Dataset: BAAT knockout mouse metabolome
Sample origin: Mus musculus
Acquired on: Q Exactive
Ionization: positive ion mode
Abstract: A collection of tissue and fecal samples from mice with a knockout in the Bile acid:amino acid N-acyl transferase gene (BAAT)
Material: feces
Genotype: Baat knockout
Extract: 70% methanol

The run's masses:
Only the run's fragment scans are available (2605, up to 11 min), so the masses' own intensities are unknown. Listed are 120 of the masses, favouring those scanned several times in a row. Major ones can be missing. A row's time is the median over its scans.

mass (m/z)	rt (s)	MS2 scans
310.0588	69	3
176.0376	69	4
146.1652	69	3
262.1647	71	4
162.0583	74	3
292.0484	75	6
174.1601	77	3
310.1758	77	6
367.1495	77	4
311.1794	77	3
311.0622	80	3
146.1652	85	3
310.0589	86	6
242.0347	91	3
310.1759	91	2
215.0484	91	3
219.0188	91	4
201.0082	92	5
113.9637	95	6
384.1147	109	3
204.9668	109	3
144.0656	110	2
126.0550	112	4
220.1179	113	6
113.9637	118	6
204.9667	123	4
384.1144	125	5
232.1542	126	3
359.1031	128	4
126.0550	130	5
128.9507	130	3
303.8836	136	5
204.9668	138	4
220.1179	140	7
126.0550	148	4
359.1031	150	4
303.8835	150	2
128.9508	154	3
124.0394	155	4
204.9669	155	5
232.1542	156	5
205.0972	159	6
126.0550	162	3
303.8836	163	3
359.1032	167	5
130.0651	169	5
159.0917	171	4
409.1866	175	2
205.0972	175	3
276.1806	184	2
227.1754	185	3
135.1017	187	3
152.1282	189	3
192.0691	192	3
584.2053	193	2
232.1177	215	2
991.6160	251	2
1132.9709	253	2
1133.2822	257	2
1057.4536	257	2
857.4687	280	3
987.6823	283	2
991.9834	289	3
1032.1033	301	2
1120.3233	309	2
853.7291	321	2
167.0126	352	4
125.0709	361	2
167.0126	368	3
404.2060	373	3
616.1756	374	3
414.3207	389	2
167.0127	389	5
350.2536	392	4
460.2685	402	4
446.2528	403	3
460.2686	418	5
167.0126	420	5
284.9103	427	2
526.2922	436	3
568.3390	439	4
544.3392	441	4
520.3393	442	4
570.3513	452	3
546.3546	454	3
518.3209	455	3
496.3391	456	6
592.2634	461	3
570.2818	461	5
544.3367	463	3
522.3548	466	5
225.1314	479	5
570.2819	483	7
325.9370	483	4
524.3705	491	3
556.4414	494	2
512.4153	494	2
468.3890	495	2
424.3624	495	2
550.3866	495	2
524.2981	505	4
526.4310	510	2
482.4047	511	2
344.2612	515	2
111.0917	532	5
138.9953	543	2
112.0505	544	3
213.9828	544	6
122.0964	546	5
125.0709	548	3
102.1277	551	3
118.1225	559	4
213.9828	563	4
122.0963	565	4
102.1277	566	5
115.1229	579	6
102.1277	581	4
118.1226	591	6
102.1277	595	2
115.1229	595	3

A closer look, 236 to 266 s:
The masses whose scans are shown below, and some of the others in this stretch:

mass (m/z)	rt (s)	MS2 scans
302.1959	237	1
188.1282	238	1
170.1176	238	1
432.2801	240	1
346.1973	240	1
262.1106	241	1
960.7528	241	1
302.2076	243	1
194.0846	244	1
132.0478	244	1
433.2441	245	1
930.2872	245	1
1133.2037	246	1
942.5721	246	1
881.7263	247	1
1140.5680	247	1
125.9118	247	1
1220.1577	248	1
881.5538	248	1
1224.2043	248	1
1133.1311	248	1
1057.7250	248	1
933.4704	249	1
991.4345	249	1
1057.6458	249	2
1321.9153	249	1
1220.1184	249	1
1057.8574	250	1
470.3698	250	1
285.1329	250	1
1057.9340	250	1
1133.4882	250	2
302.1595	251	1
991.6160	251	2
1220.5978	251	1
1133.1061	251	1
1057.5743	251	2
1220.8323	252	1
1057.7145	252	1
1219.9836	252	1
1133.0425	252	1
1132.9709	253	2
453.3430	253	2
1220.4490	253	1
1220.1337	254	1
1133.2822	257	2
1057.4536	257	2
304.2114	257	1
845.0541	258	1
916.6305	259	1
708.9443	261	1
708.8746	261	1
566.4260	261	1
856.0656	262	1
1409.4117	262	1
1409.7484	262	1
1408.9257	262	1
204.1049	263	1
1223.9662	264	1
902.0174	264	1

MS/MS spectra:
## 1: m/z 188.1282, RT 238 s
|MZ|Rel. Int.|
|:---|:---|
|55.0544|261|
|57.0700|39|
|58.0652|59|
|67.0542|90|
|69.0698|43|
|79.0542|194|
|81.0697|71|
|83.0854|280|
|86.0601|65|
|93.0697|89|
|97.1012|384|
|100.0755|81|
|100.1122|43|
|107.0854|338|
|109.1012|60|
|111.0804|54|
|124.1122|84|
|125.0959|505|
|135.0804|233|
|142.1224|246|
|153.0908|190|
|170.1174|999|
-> Tentatively 9-amino-9-oxononanoic acid, NC(=O)CCCCCCCC(=O)O (C9H17NO3, [M+H]+). (p = 0.52). Likely class: Fatty Acyls.
Possible structures for C9H17NO3 [M+H]+ (probability):
  9-amino-9-oxononanoic acid, NC(=O)CCCCCCCC(=O)O, p=52%
  8-amino-7-oxononanoic acid, CC(N)C(=O)CCCCCC(=O)O, p=7%
  8-amino-2-methyl-8-oxooctanoic acid, CC(CCCCCC(N)=O)C(=O)O, p=5%
  something else, p=36%
Peak assignments:
  170.1174 = C9H16NO2+ loss of H2O
  153.0908 = C9H13O2+ loss of H2O + NH3
  142.1224 = C8H16NO+ loss of CH2O2
  135.0804 = C9H11O+ loss of 2 H2O + NH3
  125.0959 = C8H13O+ loss of CH5NO2
  124.1122 = C8H14N+ loss of CH2O2 + H2O
  111.0804 = C7H11O+ loss of C2H7NO2
  109.1012 = C8H13+ loss of CH5NO3
  107.0854 = C8H11+
  100.1122 = C6H14N+ loss of C3H4O3
  100.0755 = C5H10NO+ loss of C4H8O2
  97.1012 = C7H13+ loss of C2H5NO3
  93.0697 = C7H9+
  86.0601 = C4H8NO+ loss of C5H10O2
  83.0854 = C6H11+ loss of C3H7NO3
  81.0697 = C6H9+ loss of C3H9NO3
  79.0542 = C6H7+
  69.0698 = C5H9+ loss of C4H9NO3
  67.0542 = C5H7+ loss of C4H11NO3
  58.0652 = C3H8N+ loss of C6H10O3
  55.0544 = C4H7+ loss of C5H11NO3

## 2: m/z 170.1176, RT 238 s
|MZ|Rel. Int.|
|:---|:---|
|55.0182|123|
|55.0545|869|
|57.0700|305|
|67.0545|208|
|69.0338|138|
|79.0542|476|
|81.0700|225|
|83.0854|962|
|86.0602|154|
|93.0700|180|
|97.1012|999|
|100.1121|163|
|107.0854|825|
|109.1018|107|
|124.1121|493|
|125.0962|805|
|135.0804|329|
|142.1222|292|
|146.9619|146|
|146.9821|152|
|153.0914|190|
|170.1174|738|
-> Elutes with scan 1, and together they fit one molecule, C9H17NO3, as [M+H]+ there and [M+H-H2O]+ here. The ion is then C9H16NO2+.
Peak assignments:
  170.1174 = precursor
  135.0804 = C9H11O+ loss of H2O + NH3
  125.0962 = C8H13O+ loss of CH3NO
  124.1121 = C8H14N+ loss of CH2O2
  107.0854 = C8H11+ loss of CH5NO2
  100.1121 = C6H14N+ loss of C3H2O2
  97.1012 = C7H13+ loss of C2H3NO2
  93.0700 = C7H9+ loss of C2H7NO2
  86.0602 = C4H8NO+ loss of C5H8O
  83.0854 = C6H11+ loss of C3H5NO2
  81.0700 = C6H9+ loss of C3H7NO2
  79.0542 = C6H7+ loss of C3H9NO2
  69.0338 = C4H5O+ loss of C5H11NO
  67.0545 = C5H7+ loss of C4H9NO2
  55.0545 = C4H7+ loss of C5H9NO2
  55.0182 = C3H3O+ loss of C6H13NO

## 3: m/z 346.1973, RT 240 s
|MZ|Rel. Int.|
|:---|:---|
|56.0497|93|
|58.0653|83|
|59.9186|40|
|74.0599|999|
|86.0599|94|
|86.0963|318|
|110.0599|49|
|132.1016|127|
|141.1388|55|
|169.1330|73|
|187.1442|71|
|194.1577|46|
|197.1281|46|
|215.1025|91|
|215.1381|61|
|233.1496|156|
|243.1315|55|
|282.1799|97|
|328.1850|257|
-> Ion C15H28N3O6+, likely [M+H]+ of C15H27N3O6; structure open. (p = 0.99). Likely class: Carboxylic acids and derivatives.
Peak assignments:
  282.1799 = C14H24N3O3+ loss of CH2O2 + H2O
  233.1496 = C10H21N2O4+ loss of C5H7NO2
  215.1381 = C10H19N2O3+ loss of C5H9NO3
  215.1025 = C9H15N2O4+ loss of C6H13NO2
  197.1281 = C10H17N2O2+ loss of C5H11NO4
  187.1442 = C9H19N2O2+ loss of C6H9NO4
  169.1330 = C9H17N2O+ loss of C6H11NO5
  141.1388 = C8H17N2+
  132.1016 = C6H14NO2+
  110.0599 = C6H8NO+
  86.0963 = C5H12N+
  86.0599 = C4H8NO+
  74.0599 = C3H8NO+
  58.0653 = C3H8N+
  56.0497 = C3H6N+

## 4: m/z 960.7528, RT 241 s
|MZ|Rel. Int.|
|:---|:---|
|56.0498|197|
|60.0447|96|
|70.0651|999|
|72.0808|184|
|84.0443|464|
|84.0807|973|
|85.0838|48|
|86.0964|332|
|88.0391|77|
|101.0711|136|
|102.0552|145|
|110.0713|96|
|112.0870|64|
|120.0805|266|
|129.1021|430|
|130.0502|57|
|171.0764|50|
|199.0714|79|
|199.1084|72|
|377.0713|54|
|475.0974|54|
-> Low-mass fragments fit 130.0502 C5H8NO3+, 112.0870 C5H10N3+, 110.0713 C5H8N3+, 102.0552 C4H8NO2+, 101.0711 C4H9N2O+, 88.0391 C3H6NO2+, 86.0964 C5H12N+, 84.0807 C5H10N+, 84.0443 C4H6NO+, 72.0808 C4H10N+, 70.0651 C4H8N+, 60.0447 C2H6NO+, 56.0498 C3H6N+.

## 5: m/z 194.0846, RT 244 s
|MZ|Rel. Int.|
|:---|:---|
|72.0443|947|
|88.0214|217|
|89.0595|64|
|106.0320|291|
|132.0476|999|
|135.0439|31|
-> Ion C7H16NO3S+, likely [M+H]+ of C7H15NO3S; structure open. (p = 0.94).
Possible structures for C7H15NO3S [M+H]+ (probability):
  CN(C)C(=S)OCCOCCO (in silico), p=10%
  CC(OCCO)SC(=O)N(C)C (in silico), p=3%
  something else, p=87%
Peak assignments:
  132.0476 = C5H10NOS+ loss of C2H6O2
  106.0320 = C3H8NOS+ loss of C4H8O2
  89.0595 = C4H9O2+ loss of C3H7NOS
  88.0214 = C3H6NS+ loss of C4H10O3
  72.0443 = C3H6NO+ loss of C4H10O2S

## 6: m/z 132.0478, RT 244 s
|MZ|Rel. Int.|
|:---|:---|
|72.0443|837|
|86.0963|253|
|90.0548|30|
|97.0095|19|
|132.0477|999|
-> Ion formula C5H10NOS+; adduct and structure open. May be an in-source fragment. (p = 0.92).
Peak assignments:
  132.0477 = precursor
  72.0443 = C3H6NO+ loss of C2H4S

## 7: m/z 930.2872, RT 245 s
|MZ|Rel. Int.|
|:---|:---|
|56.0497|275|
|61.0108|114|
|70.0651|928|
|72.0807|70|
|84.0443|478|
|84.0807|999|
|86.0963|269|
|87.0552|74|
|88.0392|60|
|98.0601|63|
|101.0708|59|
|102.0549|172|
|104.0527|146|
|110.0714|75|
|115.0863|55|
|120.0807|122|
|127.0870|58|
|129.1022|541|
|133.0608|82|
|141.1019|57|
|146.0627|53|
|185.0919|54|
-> Low-mass fragments fit 141.1019 C7H13N2O+, 127.0870 C6H11N2O+, 115.0863 C5H11N2O+, 110.0714 C5H8N3+, 102.0549 C4H8NO2+, 101.0708 C4H9N2O+, 98.0601 C5H8NO+, 88.0392 C3H6NO2+, 87.0552 C3H7N2O+, 86.0963 C5H12N+, 84.0807 C5H10N+, 84.0443 C4H6NO+, 72.0807 C4H10N+, 70.0651 C4H8N+, 56.0497 C3H6N+.

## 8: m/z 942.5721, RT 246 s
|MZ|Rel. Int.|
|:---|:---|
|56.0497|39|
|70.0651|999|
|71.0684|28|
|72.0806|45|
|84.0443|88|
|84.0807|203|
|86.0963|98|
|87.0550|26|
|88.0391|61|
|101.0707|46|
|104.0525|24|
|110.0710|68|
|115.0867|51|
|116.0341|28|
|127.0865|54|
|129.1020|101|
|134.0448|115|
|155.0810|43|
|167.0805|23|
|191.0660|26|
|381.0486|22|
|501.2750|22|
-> Low-mass fragments fit 127.0865 C6H11N2O+, 115.0867 C5H11N2O+, 110.0710 C5H8N3+, 88.0391 C3H6NO2+, 86.0963 C5H12N+, 84.0807 C5H10N+, 84.0443 C4H6NO+, 70.0651 C4H8N+.

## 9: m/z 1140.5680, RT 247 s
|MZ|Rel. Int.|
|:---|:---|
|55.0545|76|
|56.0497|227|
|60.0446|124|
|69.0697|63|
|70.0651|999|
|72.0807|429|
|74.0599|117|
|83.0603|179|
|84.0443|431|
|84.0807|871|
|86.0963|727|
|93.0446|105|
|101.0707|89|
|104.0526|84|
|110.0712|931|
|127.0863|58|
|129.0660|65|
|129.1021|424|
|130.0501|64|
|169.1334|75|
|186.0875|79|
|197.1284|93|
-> Low-mass fragments fit 169.1334 C9H17N2O+, 130.0501 C5H8NO3+, 129.0660 C5H9N2O2+, 127.0863 C6H11N2O+, 110.0712 C5H8N3+, 101.0707 C4H9N2O+, 93.0446 C5H5N2+, 86.0963 C5H12N+, 84.0807 C5H10N+, 84.0443 C4H6NO+, 83.0603 C4H7N2+, 74.0599 C3H8NO+, 72.0807 C4H10N+, 70.0651 C4H8N+, 69.0697 C5H9+, 60.0446 C2H6NO+, 56.0497 C3H6N+, 55.0545 C4H7+.

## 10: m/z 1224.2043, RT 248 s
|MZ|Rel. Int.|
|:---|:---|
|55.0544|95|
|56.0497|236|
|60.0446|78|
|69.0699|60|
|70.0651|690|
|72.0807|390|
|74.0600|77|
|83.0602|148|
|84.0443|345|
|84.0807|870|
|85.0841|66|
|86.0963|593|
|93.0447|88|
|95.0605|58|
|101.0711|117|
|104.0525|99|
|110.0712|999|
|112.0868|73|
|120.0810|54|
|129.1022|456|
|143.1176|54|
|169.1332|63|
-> Low-mass fragments fit 169.1332 C9H17N2O+, 143.1176 C7H15N2O+, 112.0868 C5H10N3+, 110.0712 C5H8N3+, 101.0711 C4H9N2O+, 95.0605 C5H7N2+, 93.0447 C5H5N2+, 86.0963 C5H12N+, 84.0807 C5H10N+, 84.0443 C4H6NO+, 83.0602 C4H7N2+, 74.0600 C3H8NO+, 72.0807 C4H10N+, 70.0651 C4H8N+, 69.0699 C5H9+, 60.0446 C2H6NO+, 56.0497 C3H6N+, 55.0544 C4H7+.

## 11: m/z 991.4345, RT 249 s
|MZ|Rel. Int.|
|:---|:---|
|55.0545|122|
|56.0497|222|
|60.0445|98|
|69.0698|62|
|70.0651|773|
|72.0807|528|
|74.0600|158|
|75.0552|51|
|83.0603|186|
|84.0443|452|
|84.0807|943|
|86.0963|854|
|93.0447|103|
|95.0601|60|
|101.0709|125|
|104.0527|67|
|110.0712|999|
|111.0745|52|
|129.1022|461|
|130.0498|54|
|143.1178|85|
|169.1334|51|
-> Low-mass fragments fit 169.1334 C9H17N2O+, 143.1178 C7H15N2O+, 130.0498 C5H8NO3+, 110.0712 C5H8N3+, 101.0709 C4H9N2O+, 95.0601 C5H7N2+, 93.0447 C5H5N2+, 86.0963 C5H12N+, 84.0807 C5H10N+, 84.0443 C4H6NO+, 83.0603 C4H7N2+, 75.0552 C2H7N2O+, 74.0600 C3H8NO+, 72.0807 C4H10N+, 70.0651 C4H8N+, 69.0698 C5H9+, 60.0445 C2H6NO+, 56.0497 C3H6N+, 55.0545 C4H7+.

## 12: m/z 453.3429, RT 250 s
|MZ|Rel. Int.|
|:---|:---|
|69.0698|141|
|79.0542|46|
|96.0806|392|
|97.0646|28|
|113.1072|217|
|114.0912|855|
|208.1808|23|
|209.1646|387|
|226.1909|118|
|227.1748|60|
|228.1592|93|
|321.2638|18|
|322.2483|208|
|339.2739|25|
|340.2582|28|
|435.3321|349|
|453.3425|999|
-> Ion formula C24H45N4O4+; adduct and structure open. (p = 0.99). Likely class: Lactams.
Peak assignments:
  453.3425 = precursor
  435.3321 = C24H43N4O3+ loss of H2O
  322.2483 = C18H32N3O2+ loss of C6H13NO2
  228.1592 = C12H22NO3+
  227.1748 = C12H23N2O2+
  226.1909 = C12H24N3O+
  209.1646 = C12H21N2O+
  114.0912 = C6H12NO+
  113.1072 = C6H13N2+
  96.0806 = C6H10N+
  79.0542 = C6H7+
  69.0698 = C5H9+

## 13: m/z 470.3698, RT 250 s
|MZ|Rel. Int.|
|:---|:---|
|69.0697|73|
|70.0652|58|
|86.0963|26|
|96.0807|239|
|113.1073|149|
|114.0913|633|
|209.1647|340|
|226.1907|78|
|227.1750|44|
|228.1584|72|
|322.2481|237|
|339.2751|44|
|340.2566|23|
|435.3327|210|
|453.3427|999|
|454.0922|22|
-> Tentatively O=C1CCCCCNC(=O)CCCCCNC(=O)CCCCCNC(=O)CCCCCN1 (C24H44N4O4, [M+NH4]+). (p = 0.62).
Possible structures for C24H44N4O4 [M+NH4]+ (probability):
  O=C1CCCCCNC(=O)CCCCCNC(=O)CCCCCNC(=O)CCCCCN1, p=62%
  something else, p=38%
Peak assignments:
  453.3427 = C24H45N4O4+ loss of NH3
  435.3327 = C24H43N4O3+ loss of H2O + NH3
  339.2751 = C18H35N4O2+ loss of C6H13NO2
  322.2481 = C18H32N3O2+ loss of C6H16N2O2
  228.1584 = C12H22NO3+
  227.1750 = C12H23N2O2+
  226.1907 = C12H24N3O+
  209.1647 = C12H21N2O+
  114.0913 = C6H12NO+
  113.1073 = C6H13N2+
  96.0807 = C6H10N+
  70.0652 = C4H8N+
  69.0697 = C5H9+

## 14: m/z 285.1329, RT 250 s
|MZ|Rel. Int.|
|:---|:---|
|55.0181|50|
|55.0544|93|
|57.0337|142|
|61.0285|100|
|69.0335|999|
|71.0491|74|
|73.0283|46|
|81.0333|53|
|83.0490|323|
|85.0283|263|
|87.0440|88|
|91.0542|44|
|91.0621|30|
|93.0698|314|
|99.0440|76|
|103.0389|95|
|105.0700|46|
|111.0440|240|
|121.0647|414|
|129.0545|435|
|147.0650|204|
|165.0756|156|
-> Ion C14H21O6+, likely [M+H]+ of C14H20O6; structure open. (p = 0.99).
Possible structures for C14H20O6 [M+H]+ (probability):
  Cc1ccc(C2OCC(O)C(C(O)C(O)CO)O2)cc1, p=11%
  Cc1ccc(C2OC(CO)C(O)C(C(O)CO)O2)cc1, p=9%
  OCC(O)C1OCc2ccccc2COC1C(O)CO, p=6%
  something else, p=74%
Peak assignments:
  165.0756 = C6H13O5+ loss of C8H8O
  147.0650 = C6H11O4+ loss of C8H10O2
  129.0545 = C6H9O3+ loss of C8H12O3
  121.0647 = C8H9O+ loss of C6H12O5
  111.0440 = C6H7O2+ loss of C8H14O4
  105.0700 = C8H9+ loss of C6H12O6
  103.0389 = C4H7O3+ loss of C10H14O3
  99.0440 = C5H7O2+ loss of C9H14O4
  93.0698 = C7H9+ loss of C7H12O6
  91.0542 = C7H7+ loss of C7H14O6
  87.0440 = C4H7O2+ loss of C10H14O4
  85.0283 = C4H5O2+
  83.0490 = C5H7O+
  81.0333 = C5H5O+
  73.0283 = C3H5O2+
  71.0491 = C4H7O+
  69.0335 = C4H5O+
  61.0285 = C2H5O2+
  57.0337 = C3H5O+
  55.0544 = C4H7+
  55.0181 = C3H3O+

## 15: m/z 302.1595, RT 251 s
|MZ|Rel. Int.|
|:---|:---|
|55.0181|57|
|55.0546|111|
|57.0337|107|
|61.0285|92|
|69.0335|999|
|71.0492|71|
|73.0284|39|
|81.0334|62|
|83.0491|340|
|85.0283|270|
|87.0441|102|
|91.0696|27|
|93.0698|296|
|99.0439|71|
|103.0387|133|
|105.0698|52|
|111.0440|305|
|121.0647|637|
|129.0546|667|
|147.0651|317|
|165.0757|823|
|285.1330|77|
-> Comes out with scan 14, and the two masses fit one molecule, C14H20O6, as [M+H]+ there and [M+NH4]+ here. That would make the ion C14H24NO6+.
Possible structures for C14H20O6 [M+NH4]+ (probability):
  Cc1ccc(C2OC(CO)C(O)C(C(O)CO)O2)cc1, p=17%
  Cc1ccc(C2OCC(O)C(C(O)C(O)CO)O2)cc1, p=12%
  something else, p=71%
Peak assignments:
  285.1330 = C14H21O6+ loss of NH3
  165.0757 = C6H13O5+ loss of C8H11NO
  147.0651 = C6H11O4+ loss of C8H13NO2
  129.0546 = C6H9O3+ loss of C8H15NO3
  121.0647 = C8H9O+ loss of C6H15NO5
  111.0440 = C6H7O2+ loss of C8H17NO4
  105.0698 = C8H9+ loss of C6H15NO6
  103.0387 = C4H7O3+ loss of C10H17NO3
  99.0439 = C5H7O2+
  93.0698 = C7H9+
  87.0441 = C4H7O2+
  85.0283 = C4H5O2+
  83.0491 = C5H7O+
  81.0334 = C5H5O+
  71.0492 = C4H7O+
  69.0335 = C4H5O+
  61.0285 = C2H5O2+
  57.0337 = C3H5O+
  55.0546 = C4H7+
  55.0181 = C3H3O+

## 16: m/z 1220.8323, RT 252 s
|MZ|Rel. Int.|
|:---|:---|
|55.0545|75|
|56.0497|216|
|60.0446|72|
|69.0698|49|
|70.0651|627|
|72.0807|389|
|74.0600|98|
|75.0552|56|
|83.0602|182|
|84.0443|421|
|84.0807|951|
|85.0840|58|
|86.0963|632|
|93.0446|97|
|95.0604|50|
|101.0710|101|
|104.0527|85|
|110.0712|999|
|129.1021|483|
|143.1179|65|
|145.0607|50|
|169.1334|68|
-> Low-mass fragments fit 169.1334 C9H17N2O+, 143.1179 C7H15N2O+, 110.0712 C5H8N3+, 101.0710 C4H9N2O+, 93.0446 C5H5N2+, 86.0963 C5H12N+, 84.0807 C5H10N+, 84.0443 C4H6NO+, 83.0602 C4H7N2+, 75.0552 C2H7N2O+, 74.0600 C3H8NO+, 72.0807 C4H10N+, 70.0651 C4H8N+, 60.0446 C2H6NO+, 56.0497 C3H6N+, 55.0545 C4H7+.

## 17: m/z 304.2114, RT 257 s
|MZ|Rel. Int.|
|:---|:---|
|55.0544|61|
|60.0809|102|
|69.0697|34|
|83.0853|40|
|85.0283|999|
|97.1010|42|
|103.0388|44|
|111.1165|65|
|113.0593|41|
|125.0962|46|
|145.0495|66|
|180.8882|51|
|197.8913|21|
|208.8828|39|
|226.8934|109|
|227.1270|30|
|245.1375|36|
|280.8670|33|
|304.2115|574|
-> acylcarnitine; CAR 8:0;O; C15H29NO5; [M+H]+.
Peak assignments:
  304.2115 = precursor
  145.0495 = C6H9O4+ loss of C9H21NO
  125.0962 = C8H13O+ loss of C7H17NO4
  113.0593 = C6H9O2+ loss of C9H21NO3
  111.1165 = C8H15+ loss of C7H15NO5
  103.0388 = C4H7O3+
  97.1010 = C7H13+
  85.0283 = C4H5O2+
  60.0809 = C3H10N+
  55.0544 = C4H7+

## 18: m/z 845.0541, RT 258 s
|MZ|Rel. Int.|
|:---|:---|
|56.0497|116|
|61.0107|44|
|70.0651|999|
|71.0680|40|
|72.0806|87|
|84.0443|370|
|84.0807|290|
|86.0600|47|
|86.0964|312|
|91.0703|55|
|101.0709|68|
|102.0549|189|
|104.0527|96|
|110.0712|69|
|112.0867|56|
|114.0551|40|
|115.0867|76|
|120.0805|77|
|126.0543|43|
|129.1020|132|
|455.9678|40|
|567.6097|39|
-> Low-mass fragments fit 115.0867 C5H11N2O+, 112.0867 C5H10N3+, 110.0712 C5H8N3+, 102.0549 C4H8NO2+, 101.0709 C4H9N2O+, 86.0964 C5H12N+, 84.0807 C5H10N+, 84.0443 C4H6NO+, 72.0806 C4H10N+, 70.0651 C4H8N+, 56.0497 C3H6N+.

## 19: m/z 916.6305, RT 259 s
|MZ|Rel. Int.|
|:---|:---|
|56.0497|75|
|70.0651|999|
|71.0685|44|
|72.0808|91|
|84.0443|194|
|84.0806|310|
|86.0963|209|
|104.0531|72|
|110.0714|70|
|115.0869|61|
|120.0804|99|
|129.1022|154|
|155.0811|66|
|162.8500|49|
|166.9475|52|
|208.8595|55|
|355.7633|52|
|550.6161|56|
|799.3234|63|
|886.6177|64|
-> Low-mass fragments fit 155.0811 C7H11N2O2+, 115.0869 C5H11N2O+, 110.0714 C5H8N3+, 86.0963 C5H12N+, 84.0806 C5H10N+, 84.0443 C4H6NO+, 72.0808 C4H10N+, 70.0651 C4H8N+, 56.0497 C3H6N+.

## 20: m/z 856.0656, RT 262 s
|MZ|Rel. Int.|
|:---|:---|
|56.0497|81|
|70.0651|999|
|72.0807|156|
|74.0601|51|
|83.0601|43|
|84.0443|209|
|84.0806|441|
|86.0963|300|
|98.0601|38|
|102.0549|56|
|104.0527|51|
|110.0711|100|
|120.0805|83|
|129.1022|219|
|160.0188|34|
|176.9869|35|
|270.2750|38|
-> Low-mass fragments fit 110.0711 C5H8N3+, 102.0549 C4H8NO2+, 86.0963 C5H12N+, 84.0806 C5H10N+, 84.0443 C4H6NO+, 74.0601 C3H8NO+, 72.0807 C4H10N+, 70.0651 C4H8N+, 56.0497 C3H6N+.

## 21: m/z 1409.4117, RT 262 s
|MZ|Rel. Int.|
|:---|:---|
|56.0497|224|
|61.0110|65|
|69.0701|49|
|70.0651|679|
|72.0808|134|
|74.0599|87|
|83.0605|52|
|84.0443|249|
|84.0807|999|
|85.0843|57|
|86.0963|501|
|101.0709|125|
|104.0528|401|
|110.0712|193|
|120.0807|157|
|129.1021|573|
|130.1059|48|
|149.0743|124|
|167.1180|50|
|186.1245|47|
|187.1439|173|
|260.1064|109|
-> Low-mass fragments fit 110.0712 C5H8N3+, 101.0709 C4H9N2O+, 86.0963 C5H12N+, 84.0807 C5H10N+, 84.0443 C4H6NO+, 83.0605 C4H7N2+, 74.0599 C3H8NO+, 72.0808 C4H10N+, 70.0651 C4H8N+, 56.0497 C3H6N+.

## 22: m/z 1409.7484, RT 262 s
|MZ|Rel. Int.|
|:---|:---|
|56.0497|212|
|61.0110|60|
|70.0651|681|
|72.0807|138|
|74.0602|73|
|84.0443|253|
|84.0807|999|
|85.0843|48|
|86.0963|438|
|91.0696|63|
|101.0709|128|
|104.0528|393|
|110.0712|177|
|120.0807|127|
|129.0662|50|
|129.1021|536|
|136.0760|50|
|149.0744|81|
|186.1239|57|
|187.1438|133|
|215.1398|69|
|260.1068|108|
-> Low-mass fragments fit 129.0662 C5H9N2O2+, 110.0712 C5H8N3+, 101.0709 C4H9N2O+, 86.0963 C5H12N+, 84.0807 C5H10N+, 84.0443 C4H6NO+, 74.0602 C3H8NO+, 72.0807 C4H10N+, 70.0651 C4H8N+, 56.0497 C3H6N+.

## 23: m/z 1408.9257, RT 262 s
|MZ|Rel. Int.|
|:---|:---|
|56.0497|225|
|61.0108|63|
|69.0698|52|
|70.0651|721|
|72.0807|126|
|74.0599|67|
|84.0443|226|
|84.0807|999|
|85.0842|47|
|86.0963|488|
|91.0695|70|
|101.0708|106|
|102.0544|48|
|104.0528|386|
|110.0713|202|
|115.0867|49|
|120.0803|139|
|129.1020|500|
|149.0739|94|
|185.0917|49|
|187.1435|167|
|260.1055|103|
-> Low-mass fragments fit 110.0713 C5H8N3+, 101.0708 C4H9N2O+, 86.0963 C5H12N+, 84.0807 C5H10N+, 84.0443 C4H6NO+, 74.0599 C3H8NO+, 72.0807 C4H10N+, 70.0651 C4H8N+, 69.0698 C5H9+, 56.0497 C3H6N+.

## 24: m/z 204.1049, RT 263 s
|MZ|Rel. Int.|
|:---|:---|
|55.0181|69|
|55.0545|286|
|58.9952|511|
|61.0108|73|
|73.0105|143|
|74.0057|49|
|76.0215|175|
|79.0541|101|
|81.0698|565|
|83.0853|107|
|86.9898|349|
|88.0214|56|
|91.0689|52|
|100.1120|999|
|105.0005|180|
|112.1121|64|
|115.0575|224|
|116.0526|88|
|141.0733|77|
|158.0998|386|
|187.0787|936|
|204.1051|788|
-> Ion formula C9H18NO2S+; adduct and structure open. (p = 1.00). Likely class: Carboxylic acids and derivatives.
Peak assignments:
  204.1051 = precursor
  187.0787 = C9H15O2S+ loss of NH3
  158.0998 = C8H16NS+ loss of CH2O2
  141.0733 = C8H13S+ loss of CH5NO2
  116.0526 = C5H10NS+ loss of C4H8O2
  115.0575 = C6H11S+ loss of C3H7NO2
  112.1121 = C7H14N+ loss of C2H4O2S
  105.0005 = C3H5O2S+ loss of C6H13N
  100.1120 = C6H14N+ loss of C3H4O2S
  88.0214 = C3H6NS+ loss of C6H12O2
  86.9898 = C3H3OS+ loss of C6H15NO
  83.0853 = C6H11+ loss of C3H7NO2S
  81.0698 = C6H9+ loss of C3H9NO2S
  79.0541 = C6H7+
  76.0215 = C2H6NS+ loss of C7H12O2
  74.0057 = C2H4NS+ loss of C7H14O2
  73.0105 = C3H5S+ loss of C6H13NO2
  61.0108 = C2H5S+ loss of C7H13NO2
  58.9952 = C2H3S+ loss of C7H15NO2
  55.0545 = C4H7+ loss of C5H11NO2S
  55.0181 = C3H3O+ loss of C6H15NOS

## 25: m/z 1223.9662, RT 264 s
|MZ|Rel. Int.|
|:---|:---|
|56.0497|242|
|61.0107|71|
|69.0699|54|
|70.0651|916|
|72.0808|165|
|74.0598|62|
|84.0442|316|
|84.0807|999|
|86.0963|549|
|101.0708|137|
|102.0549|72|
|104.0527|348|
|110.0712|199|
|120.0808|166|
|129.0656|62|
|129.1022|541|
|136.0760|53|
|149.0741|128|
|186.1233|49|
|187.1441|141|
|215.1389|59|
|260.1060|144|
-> Low-mass fragments fit 136.0760 C8H10NO+, 129.0656 C5H9N2O2+, 110.0712 C5H8N3+, 102.0549 C4H8NO2+, 101.0708 C4H9N2O+, 86.0963 C5H12N+, 84.0807 C5H10N+, 84.0442 C4H6NO+, 74.0598 C3H8NO+, 72.0808 C4H10N+, 70.0651 C4H8N+, 69.0699 C5H9+, 56.0497 C3H6N+.

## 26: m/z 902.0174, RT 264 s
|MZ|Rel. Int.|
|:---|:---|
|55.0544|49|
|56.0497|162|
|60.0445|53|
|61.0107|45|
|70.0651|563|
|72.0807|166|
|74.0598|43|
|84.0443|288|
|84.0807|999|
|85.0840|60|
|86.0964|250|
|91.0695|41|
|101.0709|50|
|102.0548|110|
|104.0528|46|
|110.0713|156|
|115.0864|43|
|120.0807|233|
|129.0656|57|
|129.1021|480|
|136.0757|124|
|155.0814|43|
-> Low-mass fragments fit 136.0757 C8H10NO+, 129.0656 C5H9N2O2+, 110.0713 C5H8N3+, 102.0548 C4H8NO2+, 86.0964 C5H12N+, 84.0807 C5H10N+, 84.0443 C4H6NO+, 72.0807 C4H10N+, 70.0651 C4H8N+, 60.0445 C2H6NO+, 56.0497 C3H6N+.

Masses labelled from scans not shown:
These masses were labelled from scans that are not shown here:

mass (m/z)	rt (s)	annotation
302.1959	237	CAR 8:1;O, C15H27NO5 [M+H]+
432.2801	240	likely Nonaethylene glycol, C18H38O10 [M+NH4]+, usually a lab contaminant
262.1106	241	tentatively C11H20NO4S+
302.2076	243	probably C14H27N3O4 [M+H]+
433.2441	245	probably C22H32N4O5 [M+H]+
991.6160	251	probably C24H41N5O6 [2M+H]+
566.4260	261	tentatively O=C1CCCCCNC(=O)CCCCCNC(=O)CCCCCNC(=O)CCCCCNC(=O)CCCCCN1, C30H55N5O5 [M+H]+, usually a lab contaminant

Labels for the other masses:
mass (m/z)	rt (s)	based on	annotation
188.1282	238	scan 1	tentatively 9-amino-9-oxononanoic acid, C9H17NO3 [M+H]+
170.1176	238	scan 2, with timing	probably [M+H-H2O]+ of the molecule that gives 188.1282 (tentatively 9-amino-9-oxononanoic acid)
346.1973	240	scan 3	probably C15H27N3O6 [M+H]+
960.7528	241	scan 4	not assigned
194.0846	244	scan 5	probably C7H15NO3S [M+H]+
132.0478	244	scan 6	probably C5H10NOS+
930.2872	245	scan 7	not assigned
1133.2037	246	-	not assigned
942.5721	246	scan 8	not assigned
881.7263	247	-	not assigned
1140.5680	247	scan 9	not assigned
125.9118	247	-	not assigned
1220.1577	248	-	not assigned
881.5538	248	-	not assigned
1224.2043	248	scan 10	not assigned
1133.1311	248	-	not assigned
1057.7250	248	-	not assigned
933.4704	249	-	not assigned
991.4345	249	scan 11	not assigned
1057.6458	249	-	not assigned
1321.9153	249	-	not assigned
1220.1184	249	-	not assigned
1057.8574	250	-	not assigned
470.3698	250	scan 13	tentatively O=C1CCCCCNC(=O)CCCCCNC(=O)CCCCCNC(=O)CCCCCN1, C24H44N4O4 [M+NH4]+, usually a lab contaminant
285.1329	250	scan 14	probably C14H20O6 [M+H]+
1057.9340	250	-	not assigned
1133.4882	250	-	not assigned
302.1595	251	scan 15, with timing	probably [M+NH4]+ of the molecule that gives 285.1329 (C14H20O6)
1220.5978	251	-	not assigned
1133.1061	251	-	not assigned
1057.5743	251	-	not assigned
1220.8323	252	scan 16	not assigned
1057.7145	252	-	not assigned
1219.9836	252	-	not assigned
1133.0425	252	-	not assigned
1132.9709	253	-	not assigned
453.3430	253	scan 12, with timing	probably [M+H]+ of the molecule that gives 470.3698 (tentatively O=C1CCCCCNC(=O)CCCCCNC(=O)CCCCCNC(=O)CCCCCN1), usually a lab contaminant
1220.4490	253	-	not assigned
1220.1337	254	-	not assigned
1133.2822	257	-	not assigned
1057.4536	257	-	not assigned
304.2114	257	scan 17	CAR 8:0;O, C15H29NO5 [M+H]+
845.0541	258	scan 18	not assigned
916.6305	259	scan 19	not assigned
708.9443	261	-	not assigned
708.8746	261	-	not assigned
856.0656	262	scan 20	not assigned
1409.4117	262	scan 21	not assigned
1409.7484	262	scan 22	not assigned
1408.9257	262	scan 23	not assigned
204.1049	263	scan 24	C9H18NO2S+
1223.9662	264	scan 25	not assigned
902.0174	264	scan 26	not assigned

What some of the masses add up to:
- At 238 s, 2 masses probably come from one molecule, tentatively 9-amino-9-oxononanoic acid (C9H17NO3): 188.1282 [M+H]+ and 170.1176 [M+H-H2O]+.
- At 250 s, 2 masses probably come from one molecule, tentatively O=C1CCCCCNC(=O)CCCCCNC(=O)CCCCCNC(=O)CCCCCN1 (C24H44N4O4), usually a lab contaminant: 470.3698 [M+NH4]+ and 453.3430 [M+H]+.
- At 250 s, 2 masses probably come from one molecule, C14H20O6: 285.1329 [M+H]+ and 302.1595 [M+NH4]+.